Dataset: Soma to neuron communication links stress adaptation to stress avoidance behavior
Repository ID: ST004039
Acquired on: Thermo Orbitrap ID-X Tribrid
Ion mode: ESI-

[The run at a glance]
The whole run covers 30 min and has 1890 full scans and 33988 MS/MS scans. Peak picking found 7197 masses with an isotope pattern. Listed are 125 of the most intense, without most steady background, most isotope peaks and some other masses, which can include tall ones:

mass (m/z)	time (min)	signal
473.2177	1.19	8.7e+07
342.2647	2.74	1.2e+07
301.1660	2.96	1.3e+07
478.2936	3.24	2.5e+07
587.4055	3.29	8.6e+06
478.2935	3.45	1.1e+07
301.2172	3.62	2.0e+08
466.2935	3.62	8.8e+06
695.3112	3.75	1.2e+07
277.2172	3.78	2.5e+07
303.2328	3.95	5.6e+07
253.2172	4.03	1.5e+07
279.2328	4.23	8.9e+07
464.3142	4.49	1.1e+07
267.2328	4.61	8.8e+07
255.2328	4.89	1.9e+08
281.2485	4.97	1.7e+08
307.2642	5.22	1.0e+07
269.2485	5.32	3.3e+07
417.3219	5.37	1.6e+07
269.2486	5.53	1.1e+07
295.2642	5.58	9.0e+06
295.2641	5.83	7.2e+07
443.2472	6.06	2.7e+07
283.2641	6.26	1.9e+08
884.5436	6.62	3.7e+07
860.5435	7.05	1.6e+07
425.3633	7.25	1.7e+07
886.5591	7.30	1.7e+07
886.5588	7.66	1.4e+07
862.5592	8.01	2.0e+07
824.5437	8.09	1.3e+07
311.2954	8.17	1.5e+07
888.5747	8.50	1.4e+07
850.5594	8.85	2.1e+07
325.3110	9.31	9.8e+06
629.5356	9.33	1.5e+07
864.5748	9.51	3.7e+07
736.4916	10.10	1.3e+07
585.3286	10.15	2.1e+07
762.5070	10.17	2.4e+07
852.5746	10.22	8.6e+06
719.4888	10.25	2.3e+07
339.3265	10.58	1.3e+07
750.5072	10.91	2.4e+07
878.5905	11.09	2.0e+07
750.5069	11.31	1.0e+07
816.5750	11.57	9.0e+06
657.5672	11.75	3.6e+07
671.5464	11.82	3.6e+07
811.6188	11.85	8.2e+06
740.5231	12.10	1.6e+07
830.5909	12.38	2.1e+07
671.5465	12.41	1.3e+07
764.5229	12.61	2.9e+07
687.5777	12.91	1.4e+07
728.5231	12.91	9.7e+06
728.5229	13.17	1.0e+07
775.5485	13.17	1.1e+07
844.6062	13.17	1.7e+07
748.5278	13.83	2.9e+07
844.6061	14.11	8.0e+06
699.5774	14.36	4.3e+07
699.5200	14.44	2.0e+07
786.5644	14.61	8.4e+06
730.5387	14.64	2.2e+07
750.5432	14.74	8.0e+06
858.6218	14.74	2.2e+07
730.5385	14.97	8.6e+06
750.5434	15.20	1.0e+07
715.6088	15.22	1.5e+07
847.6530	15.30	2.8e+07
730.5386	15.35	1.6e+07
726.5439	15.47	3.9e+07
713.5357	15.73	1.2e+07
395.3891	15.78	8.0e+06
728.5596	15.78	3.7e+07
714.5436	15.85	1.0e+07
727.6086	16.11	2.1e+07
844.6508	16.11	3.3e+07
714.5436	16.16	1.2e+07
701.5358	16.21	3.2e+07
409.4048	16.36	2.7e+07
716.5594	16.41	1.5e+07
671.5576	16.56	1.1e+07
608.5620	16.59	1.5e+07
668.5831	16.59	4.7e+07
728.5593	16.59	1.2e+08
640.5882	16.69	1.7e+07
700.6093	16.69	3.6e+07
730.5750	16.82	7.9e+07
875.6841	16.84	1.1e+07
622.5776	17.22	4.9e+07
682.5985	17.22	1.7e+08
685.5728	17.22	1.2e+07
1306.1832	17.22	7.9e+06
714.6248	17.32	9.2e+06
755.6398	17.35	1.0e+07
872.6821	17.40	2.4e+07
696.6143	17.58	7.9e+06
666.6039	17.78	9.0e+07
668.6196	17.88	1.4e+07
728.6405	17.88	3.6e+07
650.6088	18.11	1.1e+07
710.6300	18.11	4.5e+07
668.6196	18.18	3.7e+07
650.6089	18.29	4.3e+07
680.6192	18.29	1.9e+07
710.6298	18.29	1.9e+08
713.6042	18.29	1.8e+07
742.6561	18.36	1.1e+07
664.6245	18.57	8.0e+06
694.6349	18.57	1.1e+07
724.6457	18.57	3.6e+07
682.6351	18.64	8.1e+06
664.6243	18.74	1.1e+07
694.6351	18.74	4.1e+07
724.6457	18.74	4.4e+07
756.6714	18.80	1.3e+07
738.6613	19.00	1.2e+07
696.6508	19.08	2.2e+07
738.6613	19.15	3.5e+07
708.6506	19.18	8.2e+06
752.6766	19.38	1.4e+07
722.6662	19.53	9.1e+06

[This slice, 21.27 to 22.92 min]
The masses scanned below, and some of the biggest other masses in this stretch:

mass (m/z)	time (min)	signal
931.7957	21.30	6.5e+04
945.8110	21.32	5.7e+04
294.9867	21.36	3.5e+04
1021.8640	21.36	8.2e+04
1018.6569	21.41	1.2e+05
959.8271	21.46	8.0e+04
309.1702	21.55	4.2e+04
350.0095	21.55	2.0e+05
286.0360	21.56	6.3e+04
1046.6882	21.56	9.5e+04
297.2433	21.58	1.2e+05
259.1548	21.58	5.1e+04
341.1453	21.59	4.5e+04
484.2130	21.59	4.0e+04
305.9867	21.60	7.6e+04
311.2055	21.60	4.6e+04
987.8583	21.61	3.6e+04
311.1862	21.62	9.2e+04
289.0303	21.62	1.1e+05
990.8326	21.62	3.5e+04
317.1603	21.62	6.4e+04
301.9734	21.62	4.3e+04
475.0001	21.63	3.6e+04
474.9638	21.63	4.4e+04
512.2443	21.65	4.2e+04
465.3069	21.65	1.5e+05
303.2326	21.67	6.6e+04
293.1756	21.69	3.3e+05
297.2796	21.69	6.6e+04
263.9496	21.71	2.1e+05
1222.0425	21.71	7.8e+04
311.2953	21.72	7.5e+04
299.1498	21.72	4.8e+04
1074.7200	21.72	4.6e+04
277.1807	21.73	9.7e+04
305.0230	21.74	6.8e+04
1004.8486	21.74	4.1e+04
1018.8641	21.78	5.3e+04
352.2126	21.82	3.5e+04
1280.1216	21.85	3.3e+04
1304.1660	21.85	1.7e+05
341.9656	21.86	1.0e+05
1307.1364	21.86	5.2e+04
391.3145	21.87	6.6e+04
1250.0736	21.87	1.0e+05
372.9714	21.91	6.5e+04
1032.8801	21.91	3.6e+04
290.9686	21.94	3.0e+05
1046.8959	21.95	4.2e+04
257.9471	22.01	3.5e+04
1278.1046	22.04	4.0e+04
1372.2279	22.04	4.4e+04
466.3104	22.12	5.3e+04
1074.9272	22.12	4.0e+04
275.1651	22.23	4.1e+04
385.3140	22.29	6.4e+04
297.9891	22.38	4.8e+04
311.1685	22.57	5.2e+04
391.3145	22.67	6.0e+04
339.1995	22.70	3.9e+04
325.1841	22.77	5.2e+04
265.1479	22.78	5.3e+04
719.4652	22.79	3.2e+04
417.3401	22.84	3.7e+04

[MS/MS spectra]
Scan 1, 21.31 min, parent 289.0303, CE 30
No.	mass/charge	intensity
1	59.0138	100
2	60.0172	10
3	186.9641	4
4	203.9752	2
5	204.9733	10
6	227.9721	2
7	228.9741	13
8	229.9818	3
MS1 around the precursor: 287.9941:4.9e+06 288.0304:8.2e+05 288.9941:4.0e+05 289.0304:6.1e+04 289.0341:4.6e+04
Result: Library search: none. Formula: undetermined. The spectrum may be mixed.

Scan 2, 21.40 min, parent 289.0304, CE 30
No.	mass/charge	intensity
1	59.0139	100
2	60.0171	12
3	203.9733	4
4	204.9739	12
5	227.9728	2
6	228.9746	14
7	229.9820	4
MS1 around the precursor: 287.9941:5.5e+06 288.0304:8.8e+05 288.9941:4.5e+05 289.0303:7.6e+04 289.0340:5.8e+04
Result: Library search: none. Tentative formulas, best first: C9H9N2O9-, score 0.30. The spectrum may be mixed.

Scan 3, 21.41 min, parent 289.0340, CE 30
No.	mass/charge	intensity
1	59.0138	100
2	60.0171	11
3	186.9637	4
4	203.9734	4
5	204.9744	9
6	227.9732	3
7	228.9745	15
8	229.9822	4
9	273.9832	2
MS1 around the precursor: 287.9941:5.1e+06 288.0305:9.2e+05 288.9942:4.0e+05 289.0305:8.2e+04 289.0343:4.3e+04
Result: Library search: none. Formula: undetermined. The spectrum may be mixed.

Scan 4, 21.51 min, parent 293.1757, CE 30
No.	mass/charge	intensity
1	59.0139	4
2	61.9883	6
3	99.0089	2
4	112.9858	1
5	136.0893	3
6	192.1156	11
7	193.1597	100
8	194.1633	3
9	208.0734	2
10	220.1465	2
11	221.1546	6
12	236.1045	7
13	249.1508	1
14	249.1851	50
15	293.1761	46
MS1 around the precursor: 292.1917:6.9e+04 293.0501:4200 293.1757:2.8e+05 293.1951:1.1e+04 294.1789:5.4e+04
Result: C17H25O4-; most likely C17H26O4 as [M-H]-. No structure assigned. Estimated probability 0.83.
Peak formulas, by exact mass:
59.0139: C2H3O2-
192.1156: C12H16O2-•
193.1597: C13H21O-
221.1546: C14H21O2-
249.1851: C16H25O2-
293.1761: C17H25O4- (precursor)

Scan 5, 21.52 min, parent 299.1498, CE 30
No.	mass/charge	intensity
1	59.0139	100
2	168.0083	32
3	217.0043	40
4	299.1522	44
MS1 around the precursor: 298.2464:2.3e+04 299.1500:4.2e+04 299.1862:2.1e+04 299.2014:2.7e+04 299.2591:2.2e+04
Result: Best ion formula, uncertain: C15H23O6-. A better scan would help confirm this. Estimated probability 0.71. The spectrum may be mixed.
Peak formulas, by exact mass:
59.0139: C2H3O2-
299.1522: C15H23O6- (precursor)

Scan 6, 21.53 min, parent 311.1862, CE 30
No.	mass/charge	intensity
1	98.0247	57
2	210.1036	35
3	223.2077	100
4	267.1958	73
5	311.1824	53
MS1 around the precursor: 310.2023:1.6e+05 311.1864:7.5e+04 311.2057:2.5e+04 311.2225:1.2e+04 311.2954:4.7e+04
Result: Best ion formula, uncertain: C17H27O5-. The spectrum may be mixed.

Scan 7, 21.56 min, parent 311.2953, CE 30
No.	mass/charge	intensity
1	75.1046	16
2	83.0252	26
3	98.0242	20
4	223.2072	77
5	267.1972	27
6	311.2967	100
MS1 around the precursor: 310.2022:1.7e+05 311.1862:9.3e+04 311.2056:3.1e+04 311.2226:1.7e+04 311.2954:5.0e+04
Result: C20H39O2-; most likely C20H40O2 as [M-H]-. No structure assigned. The spectrum may be mixed.

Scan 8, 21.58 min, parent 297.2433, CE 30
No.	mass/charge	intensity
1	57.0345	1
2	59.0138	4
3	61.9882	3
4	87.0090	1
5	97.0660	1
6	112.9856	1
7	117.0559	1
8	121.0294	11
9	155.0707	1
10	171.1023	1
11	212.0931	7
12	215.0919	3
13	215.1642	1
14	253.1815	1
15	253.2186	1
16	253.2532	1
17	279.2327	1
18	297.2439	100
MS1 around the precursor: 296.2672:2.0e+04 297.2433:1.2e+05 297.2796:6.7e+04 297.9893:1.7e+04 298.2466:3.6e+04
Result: Composition C18H33O3-; not identified further. The spectrum may be mixed.

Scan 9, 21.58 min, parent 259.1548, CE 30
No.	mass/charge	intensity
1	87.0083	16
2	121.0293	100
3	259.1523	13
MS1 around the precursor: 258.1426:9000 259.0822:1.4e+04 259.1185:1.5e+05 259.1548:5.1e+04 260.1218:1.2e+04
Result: Best ion formula, uncertain: C13H23O5-. Estimated probability 0.85. The spectrum may be mixed.
Peak formulas, by exact mass:
87.0083: C3H3O3-
121.0293: C7H5O2-
259.1523: C13H23O5- (precursor)

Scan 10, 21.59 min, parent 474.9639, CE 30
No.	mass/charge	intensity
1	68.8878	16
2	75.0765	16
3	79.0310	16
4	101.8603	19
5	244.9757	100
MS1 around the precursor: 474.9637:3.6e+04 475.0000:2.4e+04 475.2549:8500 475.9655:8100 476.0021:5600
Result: Reads as inorganic or metal-containing ion. Estimated probability 0.65.

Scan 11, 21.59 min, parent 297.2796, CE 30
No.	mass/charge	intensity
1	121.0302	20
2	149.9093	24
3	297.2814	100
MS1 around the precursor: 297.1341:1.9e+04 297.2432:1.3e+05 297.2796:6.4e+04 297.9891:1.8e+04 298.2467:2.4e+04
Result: Composition C19H37O2-; not identified further. A better scan would help confirm this. The spectrum may be mixed.

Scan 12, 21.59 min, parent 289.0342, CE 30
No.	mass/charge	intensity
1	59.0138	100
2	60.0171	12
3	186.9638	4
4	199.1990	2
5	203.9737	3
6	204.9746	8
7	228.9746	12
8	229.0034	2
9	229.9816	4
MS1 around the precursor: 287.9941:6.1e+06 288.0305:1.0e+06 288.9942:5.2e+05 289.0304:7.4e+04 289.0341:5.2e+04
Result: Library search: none. Formula: undetermined. The spectrum may be mixed.

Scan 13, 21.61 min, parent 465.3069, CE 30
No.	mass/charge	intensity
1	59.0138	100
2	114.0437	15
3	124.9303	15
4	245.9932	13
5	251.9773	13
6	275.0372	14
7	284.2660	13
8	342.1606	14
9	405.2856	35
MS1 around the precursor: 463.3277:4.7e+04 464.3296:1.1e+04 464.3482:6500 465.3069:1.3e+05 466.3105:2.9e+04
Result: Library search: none. Tentative formulas, best first: C23H45O9-, score 0.29. Mass differences fit C2H4O2 to 405.2856.

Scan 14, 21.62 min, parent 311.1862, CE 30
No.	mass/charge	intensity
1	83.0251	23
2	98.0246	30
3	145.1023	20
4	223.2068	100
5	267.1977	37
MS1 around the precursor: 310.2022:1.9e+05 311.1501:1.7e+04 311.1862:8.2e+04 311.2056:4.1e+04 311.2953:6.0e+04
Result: C17H27O5-; most likely C17H28O5 as [M-H]-. No structure assigned. A better scan would help confirm this. Estimated probability 0.82. The spectrum may be mixed.
Possible structures for C17H28O5 [M-H]- (probability):
COC(C)(C)CCCC(C)CC=C(C(=O)O)C(C)=CC(=O)O: 0.40
5-oxo-2-(1-oxododecan-2-yl)oxolane-2-carboxylic acid, CCCCCCCCCCC(C=O)C1(C(=O)O)CCC(=O)O1: 0.08
something else: 0.52
Peak formulas, by exact mass:
145.1023: C11H13-
223.2068: C15H27O-

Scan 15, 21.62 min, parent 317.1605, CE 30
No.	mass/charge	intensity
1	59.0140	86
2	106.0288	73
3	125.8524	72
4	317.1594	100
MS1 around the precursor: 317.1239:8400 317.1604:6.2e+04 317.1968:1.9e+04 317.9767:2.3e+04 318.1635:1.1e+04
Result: Best ion formula, uncertain: C15H25O7-. A better scan would help confirm this.

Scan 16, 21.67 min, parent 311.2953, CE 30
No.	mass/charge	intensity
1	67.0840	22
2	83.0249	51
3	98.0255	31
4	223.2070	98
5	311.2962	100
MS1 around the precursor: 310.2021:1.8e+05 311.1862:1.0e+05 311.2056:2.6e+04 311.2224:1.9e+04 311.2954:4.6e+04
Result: Composition C20H39O2-; not identified further. The spectrum may be mixed.

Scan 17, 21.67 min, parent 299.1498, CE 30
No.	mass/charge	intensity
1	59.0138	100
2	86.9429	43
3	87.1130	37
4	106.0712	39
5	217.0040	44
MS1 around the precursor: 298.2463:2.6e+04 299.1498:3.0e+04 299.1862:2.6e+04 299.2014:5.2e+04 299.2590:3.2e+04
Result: Best ion formula, uncertain: C15H23O6-. A better scan would help confirm this. The spectrum may be mixed.

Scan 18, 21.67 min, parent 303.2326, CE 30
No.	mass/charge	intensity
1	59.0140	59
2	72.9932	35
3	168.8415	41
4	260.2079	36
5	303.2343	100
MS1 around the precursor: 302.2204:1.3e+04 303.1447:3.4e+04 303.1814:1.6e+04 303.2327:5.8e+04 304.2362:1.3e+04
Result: Best ion formula, uncertain: C20H31O2-. The spectrum may be mixed.

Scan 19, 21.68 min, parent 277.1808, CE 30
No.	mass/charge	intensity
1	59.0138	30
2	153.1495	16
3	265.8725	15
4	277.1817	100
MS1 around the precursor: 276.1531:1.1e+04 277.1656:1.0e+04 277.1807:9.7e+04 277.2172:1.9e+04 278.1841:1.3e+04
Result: Best ion formula, uncertain: C17H25O3-.

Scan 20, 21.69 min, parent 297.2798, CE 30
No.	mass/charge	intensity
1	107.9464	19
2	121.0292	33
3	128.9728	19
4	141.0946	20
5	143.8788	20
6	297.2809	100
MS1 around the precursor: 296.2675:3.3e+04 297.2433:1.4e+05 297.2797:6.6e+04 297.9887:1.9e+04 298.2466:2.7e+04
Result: Best ion formula, uncertain: C19H37O2-. A better scan would help confirm this. The spectrum may be mixed.

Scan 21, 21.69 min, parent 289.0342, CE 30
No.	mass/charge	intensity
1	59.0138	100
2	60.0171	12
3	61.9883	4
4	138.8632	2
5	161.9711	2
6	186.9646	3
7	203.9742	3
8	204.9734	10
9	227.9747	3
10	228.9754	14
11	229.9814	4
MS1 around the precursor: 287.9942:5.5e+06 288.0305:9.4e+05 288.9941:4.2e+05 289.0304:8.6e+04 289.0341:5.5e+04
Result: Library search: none. Tentative formulas, best first: C14H9O7-, score 0.16; C9H10ClN4O5-, score 0.11. The spectrum may be mixed.

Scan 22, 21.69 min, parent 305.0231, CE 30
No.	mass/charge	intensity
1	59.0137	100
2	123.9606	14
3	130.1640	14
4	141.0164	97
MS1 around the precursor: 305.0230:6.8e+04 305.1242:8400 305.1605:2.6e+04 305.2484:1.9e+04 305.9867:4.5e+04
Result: Reads as salt cluster ion (C8H12O8Na3-). A better scan would help confirm this. Estimated probability 0.95.

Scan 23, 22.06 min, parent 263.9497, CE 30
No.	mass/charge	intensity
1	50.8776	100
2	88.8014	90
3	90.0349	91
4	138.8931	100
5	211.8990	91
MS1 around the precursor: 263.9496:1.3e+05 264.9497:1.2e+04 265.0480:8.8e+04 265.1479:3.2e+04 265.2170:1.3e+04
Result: Reads as inorganic or metal-containing ion. A better scan would help confirm this. Estimated probability 0.78.

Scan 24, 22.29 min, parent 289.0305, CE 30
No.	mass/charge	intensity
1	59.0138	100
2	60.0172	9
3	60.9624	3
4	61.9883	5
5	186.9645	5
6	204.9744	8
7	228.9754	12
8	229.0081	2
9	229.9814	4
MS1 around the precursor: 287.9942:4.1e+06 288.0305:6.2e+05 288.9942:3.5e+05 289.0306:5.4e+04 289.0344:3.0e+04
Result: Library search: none. Tentative formulas, best first: C9H9N2O9-, score 0.34. The spectrum may be mixed.

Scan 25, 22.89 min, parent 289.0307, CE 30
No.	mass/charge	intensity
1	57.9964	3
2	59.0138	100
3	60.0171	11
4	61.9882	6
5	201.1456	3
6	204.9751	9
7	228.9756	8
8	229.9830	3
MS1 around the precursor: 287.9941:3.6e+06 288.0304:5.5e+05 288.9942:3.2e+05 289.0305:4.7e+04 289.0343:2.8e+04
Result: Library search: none. Tentative formulas, best first: C9H9N2O9-, score 0.59. The first would be C9H10N2O9 as [M-H]-. The spectrum may be mixed.

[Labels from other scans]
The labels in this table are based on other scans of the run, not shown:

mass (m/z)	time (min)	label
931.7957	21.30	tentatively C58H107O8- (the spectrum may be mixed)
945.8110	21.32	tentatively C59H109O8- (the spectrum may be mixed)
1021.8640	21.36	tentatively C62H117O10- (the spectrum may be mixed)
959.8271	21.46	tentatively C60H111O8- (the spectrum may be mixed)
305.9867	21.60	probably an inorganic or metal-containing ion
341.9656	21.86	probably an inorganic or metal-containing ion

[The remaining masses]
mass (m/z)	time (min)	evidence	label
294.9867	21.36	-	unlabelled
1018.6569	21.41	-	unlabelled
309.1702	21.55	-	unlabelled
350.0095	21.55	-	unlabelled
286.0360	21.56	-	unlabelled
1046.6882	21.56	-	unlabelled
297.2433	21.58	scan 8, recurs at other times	probably C18H33O3- (the spectrum may be mixed) (perhaps background, or a peak's tail)
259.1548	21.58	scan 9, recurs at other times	tentatively C13H23O5- (the spectrum may be mixed) (perhaps background, or a peak's tail)
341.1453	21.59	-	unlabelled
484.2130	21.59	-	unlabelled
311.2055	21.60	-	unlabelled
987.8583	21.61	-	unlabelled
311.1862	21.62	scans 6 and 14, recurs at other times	probably C17H28O5 [M-H]- (the spectrum may be mixed) (perhaps background, or a peak's tail)
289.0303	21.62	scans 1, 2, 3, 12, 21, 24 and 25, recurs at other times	unlabelled (perhaps background, or a peak's tail)
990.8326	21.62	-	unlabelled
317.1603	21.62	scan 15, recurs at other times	tentatively C15H25O7- (perhaps background, or a peak's tail)
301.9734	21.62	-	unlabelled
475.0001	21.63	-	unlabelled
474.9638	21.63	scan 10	probably an inorganic or metal-containing ion
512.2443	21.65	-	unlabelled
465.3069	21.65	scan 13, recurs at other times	unlabelled (perhaps background, or a peak's tail)
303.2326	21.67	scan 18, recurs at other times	tentatively C20H31O2- (the spectrum may be mixed) (perhaps background, or a peak's tail)
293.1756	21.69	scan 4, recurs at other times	probably C17H26O4 [M-H]- (perhaps background, or a peak's tail)
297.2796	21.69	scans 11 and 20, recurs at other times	probably C19H37O2- (the spectrum may be mixed) (perhaps background, or a peak's tail)
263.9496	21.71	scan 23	probably an inorganic or metal-containing ion
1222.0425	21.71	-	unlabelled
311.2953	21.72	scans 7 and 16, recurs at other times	probably C20H40O2 [M-H]- (the spectrum may be mixed) (perhaps background, or a peak's tail)
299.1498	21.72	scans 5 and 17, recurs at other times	tentatively C15H23O6- (the spectrum may be mixed) (perhaps background, or a peak's tail)
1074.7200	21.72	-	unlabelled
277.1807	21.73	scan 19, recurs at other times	tentatively C17H25O3- (perhaps background, or a peak's tail)
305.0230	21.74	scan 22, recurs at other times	probably a salt cluster ion (perhaps background, or a peak's tail)
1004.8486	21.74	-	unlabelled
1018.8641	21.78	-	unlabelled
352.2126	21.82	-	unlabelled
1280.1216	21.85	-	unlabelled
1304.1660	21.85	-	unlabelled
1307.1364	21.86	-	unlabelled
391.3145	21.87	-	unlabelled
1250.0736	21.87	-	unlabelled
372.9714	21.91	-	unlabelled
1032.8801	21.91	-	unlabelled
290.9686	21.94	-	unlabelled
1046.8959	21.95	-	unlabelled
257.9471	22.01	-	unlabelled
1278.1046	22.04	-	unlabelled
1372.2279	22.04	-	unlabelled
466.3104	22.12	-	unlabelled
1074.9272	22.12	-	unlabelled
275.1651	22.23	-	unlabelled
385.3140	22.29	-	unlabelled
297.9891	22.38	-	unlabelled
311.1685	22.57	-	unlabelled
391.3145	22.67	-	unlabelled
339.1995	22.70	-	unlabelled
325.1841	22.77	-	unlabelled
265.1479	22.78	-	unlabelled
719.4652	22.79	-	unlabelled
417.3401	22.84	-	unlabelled